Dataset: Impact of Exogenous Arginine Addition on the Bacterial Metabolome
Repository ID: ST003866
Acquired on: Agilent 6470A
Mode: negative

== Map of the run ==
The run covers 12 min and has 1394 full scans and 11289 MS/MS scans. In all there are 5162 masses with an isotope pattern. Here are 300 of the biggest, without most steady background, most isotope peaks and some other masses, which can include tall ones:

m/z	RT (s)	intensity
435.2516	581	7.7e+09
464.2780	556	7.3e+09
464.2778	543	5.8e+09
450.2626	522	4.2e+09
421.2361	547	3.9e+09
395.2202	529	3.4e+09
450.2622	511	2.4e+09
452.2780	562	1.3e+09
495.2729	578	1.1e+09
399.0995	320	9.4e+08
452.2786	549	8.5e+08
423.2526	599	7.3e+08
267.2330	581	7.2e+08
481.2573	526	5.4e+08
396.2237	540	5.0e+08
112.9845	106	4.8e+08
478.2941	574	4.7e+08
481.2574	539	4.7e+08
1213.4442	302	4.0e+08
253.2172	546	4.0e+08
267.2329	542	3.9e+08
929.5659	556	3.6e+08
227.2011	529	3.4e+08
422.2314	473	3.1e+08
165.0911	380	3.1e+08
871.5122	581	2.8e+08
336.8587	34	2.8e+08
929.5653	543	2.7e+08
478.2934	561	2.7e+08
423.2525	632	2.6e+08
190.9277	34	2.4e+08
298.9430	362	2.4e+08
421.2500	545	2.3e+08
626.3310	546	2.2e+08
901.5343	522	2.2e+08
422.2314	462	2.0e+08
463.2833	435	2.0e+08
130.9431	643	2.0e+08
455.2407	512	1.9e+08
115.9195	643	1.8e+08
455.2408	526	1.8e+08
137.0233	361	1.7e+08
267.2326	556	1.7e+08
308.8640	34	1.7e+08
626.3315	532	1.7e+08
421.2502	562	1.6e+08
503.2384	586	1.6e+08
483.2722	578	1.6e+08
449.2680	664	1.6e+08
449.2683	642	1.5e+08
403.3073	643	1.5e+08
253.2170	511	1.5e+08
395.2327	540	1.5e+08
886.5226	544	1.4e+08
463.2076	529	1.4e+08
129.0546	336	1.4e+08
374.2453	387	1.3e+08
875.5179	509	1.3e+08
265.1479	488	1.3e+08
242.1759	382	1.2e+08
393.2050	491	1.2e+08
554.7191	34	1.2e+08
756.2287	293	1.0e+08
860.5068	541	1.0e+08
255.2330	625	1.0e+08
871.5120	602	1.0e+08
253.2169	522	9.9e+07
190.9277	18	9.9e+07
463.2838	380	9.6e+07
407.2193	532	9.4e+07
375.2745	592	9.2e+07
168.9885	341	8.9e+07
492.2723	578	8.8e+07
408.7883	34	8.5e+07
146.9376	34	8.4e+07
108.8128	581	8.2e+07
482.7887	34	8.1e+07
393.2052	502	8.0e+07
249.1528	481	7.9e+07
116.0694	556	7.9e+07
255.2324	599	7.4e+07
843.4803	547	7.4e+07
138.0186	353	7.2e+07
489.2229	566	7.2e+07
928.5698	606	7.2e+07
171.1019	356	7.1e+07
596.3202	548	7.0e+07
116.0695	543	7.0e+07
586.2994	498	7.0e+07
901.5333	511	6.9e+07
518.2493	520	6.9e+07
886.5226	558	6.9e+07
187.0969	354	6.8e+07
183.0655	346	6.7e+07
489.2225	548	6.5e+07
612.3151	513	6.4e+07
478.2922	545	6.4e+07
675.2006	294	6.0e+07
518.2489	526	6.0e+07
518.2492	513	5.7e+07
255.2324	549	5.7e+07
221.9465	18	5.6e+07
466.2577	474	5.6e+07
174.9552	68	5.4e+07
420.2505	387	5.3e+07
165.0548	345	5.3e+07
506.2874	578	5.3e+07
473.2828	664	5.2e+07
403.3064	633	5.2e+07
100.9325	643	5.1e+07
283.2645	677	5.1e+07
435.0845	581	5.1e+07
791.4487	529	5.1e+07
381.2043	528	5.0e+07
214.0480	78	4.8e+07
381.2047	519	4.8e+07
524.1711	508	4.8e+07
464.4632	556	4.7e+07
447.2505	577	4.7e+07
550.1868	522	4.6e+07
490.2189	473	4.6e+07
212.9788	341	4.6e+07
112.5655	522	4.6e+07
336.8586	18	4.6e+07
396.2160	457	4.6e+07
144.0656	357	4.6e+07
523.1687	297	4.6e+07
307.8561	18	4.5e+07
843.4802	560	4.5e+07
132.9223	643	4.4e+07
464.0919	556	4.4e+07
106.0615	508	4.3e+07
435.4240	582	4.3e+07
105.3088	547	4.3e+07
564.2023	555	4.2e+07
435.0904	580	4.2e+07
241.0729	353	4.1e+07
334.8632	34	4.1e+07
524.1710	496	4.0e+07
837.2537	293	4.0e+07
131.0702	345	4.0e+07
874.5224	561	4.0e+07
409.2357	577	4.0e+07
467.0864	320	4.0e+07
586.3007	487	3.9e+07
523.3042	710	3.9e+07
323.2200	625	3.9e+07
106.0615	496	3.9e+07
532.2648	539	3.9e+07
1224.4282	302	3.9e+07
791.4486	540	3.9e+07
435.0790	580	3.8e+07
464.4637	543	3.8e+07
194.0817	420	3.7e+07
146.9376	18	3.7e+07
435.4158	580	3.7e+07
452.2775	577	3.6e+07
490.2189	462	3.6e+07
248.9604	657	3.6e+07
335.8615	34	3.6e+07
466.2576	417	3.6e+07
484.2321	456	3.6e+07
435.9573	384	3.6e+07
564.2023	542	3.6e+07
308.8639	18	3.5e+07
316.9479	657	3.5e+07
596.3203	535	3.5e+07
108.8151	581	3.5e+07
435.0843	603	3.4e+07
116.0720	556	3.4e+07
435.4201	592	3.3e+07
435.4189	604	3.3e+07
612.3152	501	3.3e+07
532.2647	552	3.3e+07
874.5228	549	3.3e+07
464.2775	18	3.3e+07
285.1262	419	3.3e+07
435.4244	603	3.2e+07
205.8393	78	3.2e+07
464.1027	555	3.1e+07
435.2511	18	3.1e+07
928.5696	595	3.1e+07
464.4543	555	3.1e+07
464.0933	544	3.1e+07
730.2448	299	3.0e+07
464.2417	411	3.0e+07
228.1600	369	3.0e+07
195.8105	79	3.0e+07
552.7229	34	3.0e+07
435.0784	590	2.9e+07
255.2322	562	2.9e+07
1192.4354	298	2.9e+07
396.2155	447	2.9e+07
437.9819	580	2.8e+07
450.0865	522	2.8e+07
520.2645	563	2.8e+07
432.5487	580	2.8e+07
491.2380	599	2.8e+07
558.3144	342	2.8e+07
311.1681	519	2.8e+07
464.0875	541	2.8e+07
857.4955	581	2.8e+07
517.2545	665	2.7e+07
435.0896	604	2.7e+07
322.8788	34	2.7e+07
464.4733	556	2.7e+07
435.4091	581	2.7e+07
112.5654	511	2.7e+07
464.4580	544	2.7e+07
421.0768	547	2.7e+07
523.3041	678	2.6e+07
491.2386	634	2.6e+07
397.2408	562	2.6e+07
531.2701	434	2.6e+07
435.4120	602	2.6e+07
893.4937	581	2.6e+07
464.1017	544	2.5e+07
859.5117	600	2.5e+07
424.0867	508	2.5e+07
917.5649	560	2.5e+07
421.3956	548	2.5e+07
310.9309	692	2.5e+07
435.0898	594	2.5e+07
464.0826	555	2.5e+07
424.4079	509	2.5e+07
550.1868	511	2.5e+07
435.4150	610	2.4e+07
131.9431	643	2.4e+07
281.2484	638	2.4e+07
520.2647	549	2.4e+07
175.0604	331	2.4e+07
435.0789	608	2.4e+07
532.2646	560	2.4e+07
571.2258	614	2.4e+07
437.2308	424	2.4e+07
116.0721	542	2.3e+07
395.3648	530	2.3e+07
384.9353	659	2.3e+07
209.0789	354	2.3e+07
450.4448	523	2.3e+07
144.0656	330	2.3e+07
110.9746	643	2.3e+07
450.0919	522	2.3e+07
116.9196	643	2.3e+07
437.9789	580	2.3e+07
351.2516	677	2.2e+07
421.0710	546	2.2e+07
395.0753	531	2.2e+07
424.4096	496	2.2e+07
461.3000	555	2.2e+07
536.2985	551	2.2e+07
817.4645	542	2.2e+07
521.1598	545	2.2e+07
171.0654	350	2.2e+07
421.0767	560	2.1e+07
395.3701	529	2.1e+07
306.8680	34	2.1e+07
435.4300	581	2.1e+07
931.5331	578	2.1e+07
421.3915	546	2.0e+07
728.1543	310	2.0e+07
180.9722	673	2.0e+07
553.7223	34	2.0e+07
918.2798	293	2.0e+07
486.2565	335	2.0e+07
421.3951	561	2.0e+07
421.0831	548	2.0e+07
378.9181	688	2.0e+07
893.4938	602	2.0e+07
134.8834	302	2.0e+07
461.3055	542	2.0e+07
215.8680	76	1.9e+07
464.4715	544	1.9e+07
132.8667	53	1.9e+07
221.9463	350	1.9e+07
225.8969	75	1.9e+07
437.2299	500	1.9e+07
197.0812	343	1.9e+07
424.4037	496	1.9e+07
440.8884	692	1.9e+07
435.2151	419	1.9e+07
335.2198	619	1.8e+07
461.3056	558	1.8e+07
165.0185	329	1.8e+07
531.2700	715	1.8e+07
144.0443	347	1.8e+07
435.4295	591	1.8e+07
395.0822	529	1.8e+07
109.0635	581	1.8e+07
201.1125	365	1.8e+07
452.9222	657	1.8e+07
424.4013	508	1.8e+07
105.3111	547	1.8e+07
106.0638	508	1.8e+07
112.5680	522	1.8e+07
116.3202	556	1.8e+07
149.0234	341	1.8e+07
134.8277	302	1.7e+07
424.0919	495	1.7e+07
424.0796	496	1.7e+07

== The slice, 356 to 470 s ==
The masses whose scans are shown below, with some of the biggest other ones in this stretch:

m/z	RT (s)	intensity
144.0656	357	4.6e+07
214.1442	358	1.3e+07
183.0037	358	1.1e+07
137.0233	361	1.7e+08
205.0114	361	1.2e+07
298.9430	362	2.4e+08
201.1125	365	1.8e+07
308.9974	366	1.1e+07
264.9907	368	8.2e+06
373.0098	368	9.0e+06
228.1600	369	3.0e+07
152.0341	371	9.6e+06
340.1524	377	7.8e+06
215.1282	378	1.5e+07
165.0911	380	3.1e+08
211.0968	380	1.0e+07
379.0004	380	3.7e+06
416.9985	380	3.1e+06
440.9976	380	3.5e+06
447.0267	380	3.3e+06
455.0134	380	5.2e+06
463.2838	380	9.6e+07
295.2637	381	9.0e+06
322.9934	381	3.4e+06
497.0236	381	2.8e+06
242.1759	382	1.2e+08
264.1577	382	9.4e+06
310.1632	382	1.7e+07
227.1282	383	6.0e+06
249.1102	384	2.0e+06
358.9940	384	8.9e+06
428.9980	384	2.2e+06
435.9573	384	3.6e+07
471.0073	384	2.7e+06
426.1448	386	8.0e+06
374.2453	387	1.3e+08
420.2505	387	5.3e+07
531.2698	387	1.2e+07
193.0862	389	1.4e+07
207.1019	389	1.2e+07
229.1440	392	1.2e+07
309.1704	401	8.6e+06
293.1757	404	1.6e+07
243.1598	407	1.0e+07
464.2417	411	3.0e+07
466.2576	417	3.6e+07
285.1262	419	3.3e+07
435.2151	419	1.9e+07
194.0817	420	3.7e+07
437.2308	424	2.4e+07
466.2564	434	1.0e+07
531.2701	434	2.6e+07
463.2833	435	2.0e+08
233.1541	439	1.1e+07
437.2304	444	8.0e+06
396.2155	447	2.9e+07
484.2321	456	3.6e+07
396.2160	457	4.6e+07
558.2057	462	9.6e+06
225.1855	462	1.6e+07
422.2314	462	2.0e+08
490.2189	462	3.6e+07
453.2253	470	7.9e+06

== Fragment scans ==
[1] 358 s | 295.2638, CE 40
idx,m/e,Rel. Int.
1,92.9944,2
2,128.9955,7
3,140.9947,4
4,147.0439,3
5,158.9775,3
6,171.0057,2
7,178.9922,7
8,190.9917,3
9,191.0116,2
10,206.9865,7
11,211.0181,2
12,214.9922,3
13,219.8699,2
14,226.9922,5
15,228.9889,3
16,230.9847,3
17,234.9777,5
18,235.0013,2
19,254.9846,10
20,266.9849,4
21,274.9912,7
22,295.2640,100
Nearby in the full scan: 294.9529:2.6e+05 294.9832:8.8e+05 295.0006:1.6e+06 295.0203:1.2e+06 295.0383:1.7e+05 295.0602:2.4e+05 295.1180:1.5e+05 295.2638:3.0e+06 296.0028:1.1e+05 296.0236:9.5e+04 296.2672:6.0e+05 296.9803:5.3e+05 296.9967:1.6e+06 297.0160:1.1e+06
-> C19H35O2-; most likely C19H36O2 as [M-H]-. No structure assigned. The spectrum may be mixed.

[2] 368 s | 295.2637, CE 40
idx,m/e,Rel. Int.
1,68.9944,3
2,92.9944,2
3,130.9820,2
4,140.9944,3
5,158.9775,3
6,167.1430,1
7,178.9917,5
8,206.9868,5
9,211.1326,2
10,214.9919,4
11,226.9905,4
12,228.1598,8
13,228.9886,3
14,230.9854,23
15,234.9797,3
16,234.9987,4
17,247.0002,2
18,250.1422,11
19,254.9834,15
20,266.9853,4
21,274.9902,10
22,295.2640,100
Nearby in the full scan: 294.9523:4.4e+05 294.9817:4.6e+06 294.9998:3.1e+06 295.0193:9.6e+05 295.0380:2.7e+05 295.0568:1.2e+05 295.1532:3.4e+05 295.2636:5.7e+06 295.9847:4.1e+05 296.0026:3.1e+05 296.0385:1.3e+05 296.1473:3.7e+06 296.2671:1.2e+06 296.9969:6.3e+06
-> C19H35O2-; most likely C19H36O2 as [M-H]-. No structure assigned. The spectrum may be mixed.

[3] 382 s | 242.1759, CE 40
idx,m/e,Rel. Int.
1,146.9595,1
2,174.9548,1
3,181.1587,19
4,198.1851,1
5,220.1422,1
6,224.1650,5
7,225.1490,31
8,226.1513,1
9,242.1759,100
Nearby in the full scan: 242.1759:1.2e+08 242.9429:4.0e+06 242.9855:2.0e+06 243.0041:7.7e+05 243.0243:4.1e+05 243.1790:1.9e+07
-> The ion is C13H24NO3-. (p = 1.00). Class: Fatty Acyls.
Peaks:
242.1759 = C13H24NO3- (precursor)
225.1490 = C13H21O3- (loss of NH3)
224.1650 = C13H22NO2- (loss of H2O)
181.1587 = C12H21O- (loss of CH3NO2)

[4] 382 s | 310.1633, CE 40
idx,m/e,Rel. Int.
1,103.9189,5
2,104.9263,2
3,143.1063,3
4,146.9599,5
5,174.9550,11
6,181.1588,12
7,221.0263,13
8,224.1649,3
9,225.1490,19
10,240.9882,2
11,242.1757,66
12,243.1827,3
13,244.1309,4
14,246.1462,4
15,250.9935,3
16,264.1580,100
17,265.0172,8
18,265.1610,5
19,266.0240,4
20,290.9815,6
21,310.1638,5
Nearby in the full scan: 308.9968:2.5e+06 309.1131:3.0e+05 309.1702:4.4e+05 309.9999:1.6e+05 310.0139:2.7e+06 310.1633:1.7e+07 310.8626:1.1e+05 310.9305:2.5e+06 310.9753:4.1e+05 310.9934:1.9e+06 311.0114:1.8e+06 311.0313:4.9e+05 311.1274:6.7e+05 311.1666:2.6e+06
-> The ion is C14H25NNaO5-. (p = 0.98). Class: Fatty Acyls. This ion alone may not settle the call.
Peaks:
310.1638 = C14H25NNaO5- (precursor)
264.1580 = C13H23NNaO3- (loss of CH2O2)
242.1757 = C13H24NO3- (loss of CHNaO2)
225.1490 = C13H21O3- (loss of CH4NNaO2)
181.1588 = C12H21O-

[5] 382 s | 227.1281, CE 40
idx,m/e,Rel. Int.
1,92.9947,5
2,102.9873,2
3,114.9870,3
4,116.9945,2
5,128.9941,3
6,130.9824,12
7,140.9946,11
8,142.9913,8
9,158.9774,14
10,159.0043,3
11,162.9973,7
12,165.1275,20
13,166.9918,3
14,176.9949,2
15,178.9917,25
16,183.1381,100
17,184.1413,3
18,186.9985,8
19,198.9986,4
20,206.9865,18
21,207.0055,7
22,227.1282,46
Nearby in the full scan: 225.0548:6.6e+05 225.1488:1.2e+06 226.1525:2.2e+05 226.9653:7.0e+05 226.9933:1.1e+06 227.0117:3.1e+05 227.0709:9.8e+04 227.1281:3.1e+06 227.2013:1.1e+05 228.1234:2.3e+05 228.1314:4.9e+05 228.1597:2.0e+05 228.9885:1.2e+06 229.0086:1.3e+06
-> C12H19O4-; most likely C12H20O4 as [M-H]-. No structure assigned. (p = 0.98).
Peaks:
227.1282 = C12H19O4- (precursor)
183.1381 = C11H19O2- (loss of CO2)
165.1275 = C11H17O- (loss of CH2O3)

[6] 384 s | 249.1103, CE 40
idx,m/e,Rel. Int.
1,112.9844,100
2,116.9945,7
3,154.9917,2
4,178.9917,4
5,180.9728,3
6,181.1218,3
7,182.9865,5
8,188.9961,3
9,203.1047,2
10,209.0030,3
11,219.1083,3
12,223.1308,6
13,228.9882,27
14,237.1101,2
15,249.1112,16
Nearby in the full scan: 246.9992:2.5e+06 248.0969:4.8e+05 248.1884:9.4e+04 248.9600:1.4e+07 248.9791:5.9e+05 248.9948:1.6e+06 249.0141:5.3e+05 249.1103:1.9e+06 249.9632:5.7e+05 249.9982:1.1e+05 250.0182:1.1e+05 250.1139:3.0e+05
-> Elutes with scan 5, and together they fit one molecule, C12H20O4, as [M-H]- there and [M+Na-2H]- here. So this ion is probably C12H18NaO4-.
Peaks:
249.1112 = C12H18NaO4- (precursor)
112.9844 = C2H2NaO4-

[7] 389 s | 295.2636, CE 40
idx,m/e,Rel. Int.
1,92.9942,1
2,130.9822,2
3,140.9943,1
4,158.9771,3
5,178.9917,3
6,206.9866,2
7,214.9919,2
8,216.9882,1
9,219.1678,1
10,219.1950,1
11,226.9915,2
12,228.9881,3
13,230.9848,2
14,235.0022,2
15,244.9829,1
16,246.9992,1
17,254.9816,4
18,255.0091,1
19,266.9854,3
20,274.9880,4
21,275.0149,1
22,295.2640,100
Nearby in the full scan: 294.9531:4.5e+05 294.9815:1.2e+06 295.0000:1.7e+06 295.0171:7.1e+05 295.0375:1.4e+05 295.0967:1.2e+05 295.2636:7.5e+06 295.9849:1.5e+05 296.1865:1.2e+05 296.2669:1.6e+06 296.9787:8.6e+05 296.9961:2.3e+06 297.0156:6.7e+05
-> C19H35O2-; most likely C19H36O2 as [M-H]-. No structure assigned.

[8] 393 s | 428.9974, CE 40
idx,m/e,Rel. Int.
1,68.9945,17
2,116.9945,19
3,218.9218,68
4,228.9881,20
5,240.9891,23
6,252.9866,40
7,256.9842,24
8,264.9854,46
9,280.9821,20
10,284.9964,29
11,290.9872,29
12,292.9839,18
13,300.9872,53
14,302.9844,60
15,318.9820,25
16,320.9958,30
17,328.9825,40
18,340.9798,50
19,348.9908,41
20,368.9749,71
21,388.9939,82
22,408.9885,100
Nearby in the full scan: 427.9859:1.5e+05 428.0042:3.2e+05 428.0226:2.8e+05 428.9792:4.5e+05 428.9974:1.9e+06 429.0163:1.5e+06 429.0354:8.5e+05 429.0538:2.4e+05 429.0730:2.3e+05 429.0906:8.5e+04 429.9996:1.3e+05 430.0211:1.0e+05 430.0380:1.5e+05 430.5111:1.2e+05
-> Losses from the precursor: HF to 408.9885, C2H4O2 to 368.9749. The spectrum may be mixed.

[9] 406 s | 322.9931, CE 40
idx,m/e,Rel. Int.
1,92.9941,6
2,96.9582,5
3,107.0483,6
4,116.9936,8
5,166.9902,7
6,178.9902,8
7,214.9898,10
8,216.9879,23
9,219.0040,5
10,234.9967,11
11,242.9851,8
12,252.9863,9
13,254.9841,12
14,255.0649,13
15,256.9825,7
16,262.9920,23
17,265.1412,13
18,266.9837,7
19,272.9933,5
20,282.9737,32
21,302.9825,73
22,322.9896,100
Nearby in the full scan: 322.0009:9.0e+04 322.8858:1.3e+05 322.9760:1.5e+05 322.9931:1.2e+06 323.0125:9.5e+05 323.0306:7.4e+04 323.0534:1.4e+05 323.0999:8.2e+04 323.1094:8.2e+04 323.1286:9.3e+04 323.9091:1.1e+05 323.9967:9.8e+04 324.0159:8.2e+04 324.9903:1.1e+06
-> Best ion formula, uncertain: C11H4F5N2O2S-. The spectrum may be mixed.

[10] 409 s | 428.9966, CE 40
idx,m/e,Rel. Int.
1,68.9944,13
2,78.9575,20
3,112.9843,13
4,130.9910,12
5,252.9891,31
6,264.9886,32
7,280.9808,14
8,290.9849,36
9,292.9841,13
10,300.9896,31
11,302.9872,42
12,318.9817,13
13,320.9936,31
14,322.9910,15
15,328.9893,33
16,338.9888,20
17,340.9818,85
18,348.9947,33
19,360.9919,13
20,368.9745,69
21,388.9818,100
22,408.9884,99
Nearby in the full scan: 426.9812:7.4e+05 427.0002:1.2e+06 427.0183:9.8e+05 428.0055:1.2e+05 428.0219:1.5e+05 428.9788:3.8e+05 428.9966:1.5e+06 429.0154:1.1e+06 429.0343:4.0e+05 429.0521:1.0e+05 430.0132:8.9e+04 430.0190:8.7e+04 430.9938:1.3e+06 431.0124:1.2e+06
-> Losses from the precursor: HF to 408.9884, C2H4O2 to 368.9745. The spectrum may be mixed.

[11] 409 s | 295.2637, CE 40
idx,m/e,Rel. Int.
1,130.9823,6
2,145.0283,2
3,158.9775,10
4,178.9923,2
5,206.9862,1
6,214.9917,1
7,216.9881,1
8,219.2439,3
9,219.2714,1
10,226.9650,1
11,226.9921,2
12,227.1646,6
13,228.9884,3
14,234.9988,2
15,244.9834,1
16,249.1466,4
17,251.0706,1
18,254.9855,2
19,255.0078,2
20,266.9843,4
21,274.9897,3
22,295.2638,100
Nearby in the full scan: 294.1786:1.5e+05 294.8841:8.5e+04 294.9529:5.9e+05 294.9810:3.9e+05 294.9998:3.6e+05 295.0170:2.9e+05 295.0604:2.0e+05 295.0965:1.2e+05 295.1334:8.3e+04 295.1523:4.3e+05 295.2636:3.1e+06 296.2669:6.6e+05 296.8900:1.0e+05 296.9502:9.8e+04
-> C19H35O2-; most likely C19H36O2 as [M-H]-. No structure assigned.

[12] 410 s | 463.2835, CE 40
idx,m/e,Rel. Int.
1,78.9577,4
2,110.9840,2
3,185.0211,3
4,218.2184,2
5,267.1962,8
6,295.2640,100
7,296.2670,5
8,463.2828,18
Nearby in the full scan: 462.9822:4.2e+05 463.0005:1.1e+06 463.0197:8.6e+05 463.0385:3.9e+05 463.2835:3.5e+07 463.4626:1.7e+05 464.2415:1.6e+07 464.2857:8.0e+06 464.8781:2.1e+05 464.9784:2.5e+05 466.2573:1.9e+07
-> C23H44O7P-; most likely C23H45O7P as [M-H]-. No structure assigned. (p = 0.94). Class: Glycerophospholipids.
Peaks:
463.2828 = C23H44O7P- (precursor)
295.2640 = C19H35O2-
267.1962 = C16H27O3-

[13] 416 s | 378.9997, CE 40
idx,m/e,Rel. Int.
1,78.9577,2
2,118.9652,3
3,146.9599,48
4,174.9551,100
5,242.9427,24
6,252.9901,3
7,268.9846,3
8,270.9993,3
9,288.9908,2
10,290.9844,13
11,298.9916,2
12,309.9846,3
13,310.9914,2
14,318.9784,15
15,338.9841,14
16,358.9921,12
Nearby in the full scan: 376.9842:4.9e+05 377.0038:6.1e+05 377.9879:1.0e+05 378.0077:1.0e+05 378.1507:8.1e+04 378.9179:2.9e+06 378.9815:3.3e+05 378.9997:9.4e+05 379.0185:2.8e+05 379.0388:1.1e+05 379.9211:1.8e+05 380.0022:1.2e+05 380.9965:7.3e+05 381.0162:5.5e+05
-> Reads as inorganic or metal-containing ion. (p = 0.80) The spectrum may be mixed.

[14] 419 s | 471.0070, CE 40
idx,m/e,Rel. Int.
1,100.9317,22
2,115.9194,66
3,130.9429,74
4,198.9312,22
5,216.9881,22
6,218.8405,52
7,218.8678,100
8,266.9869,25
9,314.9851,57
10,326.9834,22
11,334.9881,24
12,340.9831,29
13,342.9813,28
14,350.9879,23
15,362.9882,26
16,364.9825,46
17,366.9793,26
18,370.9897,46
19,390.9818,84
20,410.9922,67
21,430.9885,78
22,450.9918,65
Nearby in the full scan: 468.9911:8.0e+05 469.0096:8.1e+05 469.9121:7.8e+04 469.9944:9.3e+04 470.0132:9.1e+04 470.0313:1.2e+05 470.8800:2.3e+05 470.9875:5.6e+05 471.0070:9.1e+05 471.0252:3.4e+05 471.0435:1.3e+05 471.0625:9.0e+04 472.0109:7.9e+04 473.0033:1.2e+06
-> Reads as inorganic or metal-containing ion. This scan alone may not settle the call. (p = 0.78) The spectrum may be mixed.

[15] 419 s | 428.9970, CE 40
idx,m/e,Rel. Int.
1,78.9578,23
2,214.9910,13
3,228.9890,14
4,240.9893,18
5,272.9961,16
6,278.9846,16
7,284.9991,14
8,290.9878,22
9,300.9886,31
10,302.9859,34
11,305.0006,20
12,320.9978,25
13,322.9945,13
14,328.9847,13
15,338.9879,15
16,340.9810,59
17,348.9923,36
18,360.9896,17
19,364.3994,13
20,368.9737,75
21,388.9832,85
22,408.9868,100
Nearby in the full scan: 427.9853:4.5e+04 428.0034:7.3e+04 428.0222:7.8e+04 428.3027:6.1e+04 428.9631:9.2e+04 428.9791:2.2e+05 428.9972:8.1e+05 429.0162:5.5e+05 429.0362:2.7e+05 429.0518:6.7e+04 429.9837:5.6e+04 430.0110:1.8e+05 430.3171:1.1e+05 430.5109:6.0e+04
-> Reads as inorganic or metal-containing ion. This scan alone may not settle the call. (p = 0.78) The spectrum may be mixed.

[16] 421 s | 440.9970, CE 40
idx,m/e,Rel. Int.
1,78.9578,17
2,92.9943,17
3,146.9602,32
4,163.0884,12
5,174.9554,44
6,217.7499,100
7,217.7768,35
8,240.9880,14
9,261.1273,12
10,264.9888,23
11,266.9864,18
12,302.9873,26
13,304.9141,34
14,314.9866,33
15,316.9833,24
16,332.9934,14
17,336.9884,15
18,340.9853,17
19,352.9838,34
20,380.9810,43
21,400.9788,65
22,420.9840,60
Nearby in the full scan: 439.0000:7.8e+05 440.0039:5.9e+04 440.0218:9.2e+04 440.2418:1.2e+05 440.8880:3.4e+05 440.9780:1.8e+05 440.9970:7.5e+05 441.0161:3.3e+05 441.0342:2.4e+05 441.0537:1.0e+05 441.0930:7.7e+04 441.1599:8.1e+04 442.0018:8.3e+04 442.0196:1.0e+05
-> Reads as inorganic or metal-containing ion. (p = 0.65) The spectrum may be mixed.

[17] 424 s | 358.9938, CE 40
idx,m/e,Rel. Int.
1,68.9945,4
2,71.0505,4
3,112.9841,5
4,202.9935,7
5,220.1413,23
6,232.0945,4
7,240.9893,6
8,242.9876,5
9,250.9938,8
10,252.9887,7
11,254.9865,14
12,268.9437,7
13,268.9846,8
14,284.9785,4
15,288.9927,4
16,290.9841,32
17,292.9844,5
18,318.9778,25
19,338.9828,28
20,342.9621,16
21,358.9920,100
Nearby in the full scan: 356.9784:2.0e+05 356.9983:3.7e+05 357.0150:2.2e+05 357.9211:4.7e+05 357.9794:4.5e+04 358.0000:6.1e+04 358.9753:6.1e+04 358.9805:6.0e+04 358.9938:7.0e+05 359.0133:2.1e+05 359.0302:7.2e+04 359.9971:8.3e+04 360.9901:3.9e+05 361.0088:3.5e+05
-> Reads as inorganic or metal-containing ion. This scan alone may not settle the call. (p = 0.78)

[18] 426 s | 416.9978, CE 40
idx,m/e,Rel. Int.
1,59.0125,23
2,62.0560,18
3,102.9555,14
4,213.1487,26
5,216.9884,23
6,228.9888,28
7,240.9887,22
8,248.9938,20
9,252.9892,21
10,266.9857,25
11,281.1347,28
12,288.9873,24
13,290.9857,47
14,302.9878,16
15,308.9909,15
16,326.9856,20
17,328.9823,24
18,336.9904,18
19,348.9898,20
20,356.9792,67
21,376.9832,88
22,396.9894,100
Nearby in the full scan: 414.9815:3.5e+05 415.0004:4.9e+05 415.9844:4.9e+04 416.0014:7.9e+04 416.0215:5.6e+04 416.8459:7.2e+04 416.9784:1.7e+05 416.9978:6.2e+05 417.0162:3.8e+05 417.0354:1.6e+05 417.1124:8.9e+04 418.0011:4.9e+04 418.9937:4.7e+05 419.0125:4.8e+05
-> Losses from the precursor: HF to 396.9894. The spectrum may be mixed.

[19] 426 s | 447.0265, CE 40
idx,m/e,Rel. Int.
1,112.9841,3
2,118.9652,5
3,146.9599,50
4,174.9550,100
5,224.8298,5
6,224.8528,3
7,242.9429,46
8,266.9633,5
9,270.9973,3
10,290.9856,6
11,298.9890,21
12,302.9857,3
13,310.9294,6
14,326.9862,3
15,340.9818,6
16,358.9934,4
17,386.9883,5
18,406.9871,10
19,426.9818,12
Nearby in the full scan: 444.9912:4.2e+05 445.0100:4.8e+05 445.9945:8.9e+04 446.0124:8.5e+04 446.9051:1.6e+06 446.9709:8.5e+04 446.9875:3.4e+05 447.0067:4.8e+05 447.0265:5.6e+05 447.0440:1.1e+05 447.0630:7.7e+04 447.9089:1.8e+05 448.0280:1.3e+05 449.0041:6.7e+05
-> Reads as inorganic or metal-containing ion. (p = 0.80) The spectrum may be mixed.

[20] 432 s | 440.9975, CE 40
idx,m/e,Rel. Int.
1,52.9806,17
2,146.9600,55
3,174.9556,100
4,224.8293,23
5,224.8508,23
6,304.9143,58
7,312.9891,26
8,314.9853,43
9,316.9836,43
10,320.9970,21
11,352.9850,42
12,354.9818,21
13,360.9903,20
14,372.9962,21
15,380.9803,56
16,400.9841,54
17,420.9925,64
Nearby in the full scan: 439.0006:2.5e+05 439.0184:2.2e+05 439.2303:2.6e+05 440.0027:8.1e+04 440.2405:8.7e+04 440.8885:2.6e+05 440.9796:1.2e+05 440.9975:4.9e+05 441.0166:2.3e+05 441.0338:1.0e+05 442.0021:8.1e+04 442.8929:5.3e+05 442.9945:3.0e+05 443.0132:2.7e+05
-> Reads as inorganic or metal-containing ion. (p = 0.80) The spectrum may be mixed.

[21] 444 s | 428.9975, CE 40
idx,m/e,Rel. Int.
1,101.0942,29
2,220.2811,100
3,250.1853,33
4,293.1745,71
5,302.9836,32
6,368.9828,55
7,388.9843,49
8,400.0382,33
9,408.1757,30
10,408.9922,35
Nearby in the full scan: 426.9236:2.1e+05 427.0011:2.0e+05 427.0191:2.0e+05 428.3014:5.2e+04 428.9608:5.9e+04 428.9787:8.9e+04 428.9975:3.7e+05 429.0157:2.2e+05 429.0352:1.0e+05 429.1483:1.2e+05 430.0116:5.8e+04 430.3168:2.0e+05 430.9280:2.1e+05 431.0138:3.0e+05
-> Reads as inorganic or metal-containing ion. This scan alone may not settle the call. (p = 0.78) The spectrum may be mixed.

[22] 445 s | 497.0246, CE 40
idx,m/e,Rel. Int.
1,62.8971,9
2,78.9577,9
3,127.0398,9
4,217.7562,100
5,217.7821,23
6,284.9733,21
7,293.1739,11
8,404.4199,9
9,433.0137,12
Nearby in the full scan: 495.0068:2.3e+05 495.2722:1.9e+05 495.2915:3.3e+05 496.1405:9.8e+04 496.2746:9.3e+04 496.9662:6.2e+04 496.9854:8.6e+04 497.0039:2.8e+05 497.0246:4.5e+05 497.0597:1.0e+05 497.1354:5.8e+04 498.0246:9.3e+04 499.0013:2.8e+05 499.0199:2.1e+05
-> Reads as inorganic or metal-containing ion. (p = 0.65) The spectrum may be mixed.

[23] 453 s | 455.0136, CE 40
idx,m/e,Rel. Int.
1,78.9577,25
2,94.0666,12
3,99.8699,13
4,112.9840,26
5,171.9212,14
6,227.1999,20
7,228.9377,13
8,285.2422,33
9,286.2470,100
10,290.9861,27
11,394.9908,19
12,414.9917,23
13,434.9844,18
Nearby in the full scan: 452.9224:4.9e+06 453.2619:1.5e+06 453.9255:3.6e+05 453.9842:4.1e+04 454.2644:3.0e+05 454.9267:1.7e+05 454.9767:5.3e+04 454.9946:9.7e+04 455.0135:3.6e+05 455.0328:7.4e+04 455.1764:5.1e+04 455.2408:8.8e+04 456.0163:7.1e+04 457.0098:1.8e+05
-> Not annotated. The spectrum may be mixed.

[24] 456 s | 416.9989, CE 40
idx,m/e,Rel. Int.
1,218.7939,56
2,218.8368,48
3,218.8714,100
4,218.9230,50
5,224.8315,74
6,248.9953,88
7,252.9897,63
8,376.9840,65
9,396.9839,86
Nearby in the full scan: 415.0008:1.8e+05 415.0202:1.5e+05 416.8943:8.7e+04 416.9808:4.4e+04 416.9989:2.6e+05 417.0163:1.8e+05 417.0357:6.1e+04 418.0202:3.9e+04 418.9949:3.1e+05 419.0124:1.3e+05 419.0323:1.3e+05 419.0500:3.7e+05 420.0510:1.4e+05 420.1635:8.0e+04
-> Reads as inorganic or metal-containing ion. (p = 0.65) The spectrum may be mixed.

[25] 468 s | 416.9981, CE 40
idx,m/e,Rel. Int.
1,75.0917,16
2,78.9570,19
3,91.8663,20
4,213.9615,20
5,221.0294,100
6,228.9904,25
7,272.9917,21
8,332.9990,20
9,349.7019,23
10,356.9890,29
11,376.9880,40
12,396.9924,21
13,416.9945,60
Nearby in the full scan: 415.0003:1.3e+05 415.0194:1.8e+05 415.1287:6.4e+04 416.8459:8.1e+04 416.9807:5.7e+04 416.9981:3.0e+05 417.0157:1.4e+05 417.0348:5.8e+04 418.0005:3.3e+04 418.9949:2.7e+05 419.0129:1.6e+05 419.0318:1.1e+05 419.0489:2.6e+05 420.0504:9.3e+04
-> Unassigned. The spectrum may be mixed.

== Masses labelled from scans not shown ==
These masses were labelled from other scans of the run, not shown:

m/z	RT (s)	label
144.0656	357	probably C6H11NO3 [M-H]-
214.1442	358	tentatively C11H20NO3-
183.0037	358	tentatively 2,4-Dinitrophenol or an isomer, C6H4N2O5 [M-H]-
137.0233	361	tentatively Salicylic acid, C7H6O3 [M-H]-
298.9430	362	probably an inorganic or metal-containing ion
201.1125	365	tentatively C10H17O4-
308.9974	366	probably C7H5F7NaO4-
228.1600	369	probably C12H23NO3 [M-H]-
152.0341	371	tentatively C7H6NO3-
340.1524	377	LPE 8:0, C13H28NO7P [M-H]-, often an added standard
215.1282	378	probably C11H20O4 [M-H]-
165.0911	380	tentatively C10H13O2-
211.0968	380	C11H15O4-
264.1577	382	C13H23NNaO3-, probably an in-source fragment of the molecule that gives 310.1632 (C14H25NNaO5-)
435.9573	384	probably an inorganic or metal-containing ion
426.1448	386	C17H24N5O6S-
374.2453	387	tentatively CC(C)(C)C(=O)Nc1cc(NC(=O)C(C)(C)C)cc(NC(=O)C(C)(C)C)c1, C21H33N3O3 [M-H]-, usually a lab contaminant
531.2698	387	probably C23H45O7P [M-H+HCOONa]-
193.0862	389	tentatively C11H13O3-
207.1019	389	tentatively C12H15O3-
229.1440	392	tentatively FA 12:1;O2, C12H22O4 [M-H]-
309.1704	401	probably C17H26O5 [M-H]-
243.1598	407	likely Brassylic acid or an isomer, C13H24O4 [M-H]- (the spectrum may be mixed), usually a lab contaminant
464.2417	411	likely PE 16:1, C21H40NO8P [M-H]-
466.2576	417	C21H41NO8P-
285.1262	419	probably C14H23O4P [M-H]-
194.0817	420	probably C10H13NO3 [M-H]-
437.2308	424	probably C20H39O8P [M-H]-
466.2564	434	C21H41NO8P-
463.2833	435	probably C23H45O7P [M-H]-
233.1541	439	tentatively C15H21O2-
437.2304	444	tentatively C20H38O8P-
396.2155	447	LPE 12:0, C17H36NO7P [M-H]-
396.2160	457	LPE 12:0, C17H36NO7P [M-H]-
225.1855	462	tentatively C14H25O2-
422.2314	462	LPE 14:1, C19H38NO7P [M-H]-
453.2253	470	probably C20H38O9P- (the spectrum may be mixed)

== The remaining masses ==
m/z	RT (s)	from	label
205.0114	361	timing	probably [M-H+HCOONa]- of the molecule that gives 137.0233 (tentatively Salicylic acid)
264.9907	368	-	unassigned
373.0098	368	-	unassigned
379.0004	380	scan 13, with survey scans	probably an isotope peak of 377.0033
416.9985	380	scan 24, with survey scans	probably an isotope peak of 415.0009
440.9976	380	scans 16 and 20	probably an inorganic or metal-containing ion
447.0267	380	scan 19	probably an inorganic or metal-containing ion
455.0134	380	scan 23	unassigned
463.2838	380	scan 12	probably C23H45O7P [M-H]-
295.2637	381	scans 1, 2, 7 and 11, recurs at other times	probably C19H36O2 [M-H]- (the spectrum may be mixed) (perhaps background, or a peak's tail)
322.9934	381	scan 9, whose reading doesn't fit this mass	unassigned
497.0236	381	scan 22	probably an inorganic or metal-containing ion
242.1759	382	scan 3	C13H24NO3-
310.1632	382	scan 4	probably C14H25NNaO5-
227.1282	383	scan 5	probably C12H20O4 [M-H]-
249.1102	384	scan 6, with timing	probably [M+Na-2H]- of the molecule that gives 227.1282 (C12H20O4)
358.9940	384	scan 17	probably an inorganic or metal-containing ion
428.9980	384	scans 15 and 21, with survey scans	probably an isotope peak of 427.0014
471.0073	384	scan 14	probably an inorganic or metal-containing ion
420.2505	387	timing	probably [M+HCOO]- of the molecule that gives 374.2453 (C21H33N3O3), usually a lab contaminant
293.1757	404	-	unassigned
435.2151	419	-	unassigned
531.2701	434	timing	probably [M-H+HCOONa]- of the molecule that gives 463.2833 (C23H45O7P)
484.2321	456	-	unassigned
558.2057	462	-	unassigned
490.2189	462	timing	probably [M-H+HCOONa]- of the molecule that gives 422.2314 (LPE 14:1)

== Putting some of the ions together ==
- At 361 s, 2 masses probably come from one molecule, tentatively Salicylic acid (C7H6O3): 137.0233 [M-H]- and 205.0114 [M-H+HCOONa]-.
- At 383 s, 2 masses probably come from one molecule, C12H20O4: 227.1282 [M-H]- and 249.1102 [M+Na-2H]-.
- At 387 s, 2 masses probably come from one molecule, tentatively CC(C)(C)C(=O)Nc1cc(NC(=O)C(C)(C)C)cc(NC(=O)C(C)(C)C)c1 (C21H33N3O3), usually a lab contaminant: 374.2453 [M-H]- and 420.2505 [M+HCOO]-.
- At 435 s, 2 masses probably come from one molecule, C23H45O7P: 463.2833 [M-H]- and 531.2701 [M-H+HCOONa]-.
- At 462 s, 2 masses probably come from one molecule, LPE 14:1 (C19H38NO7P): 422.2314 [M-H]- and 490.2189 [M-H+HCOONa]-.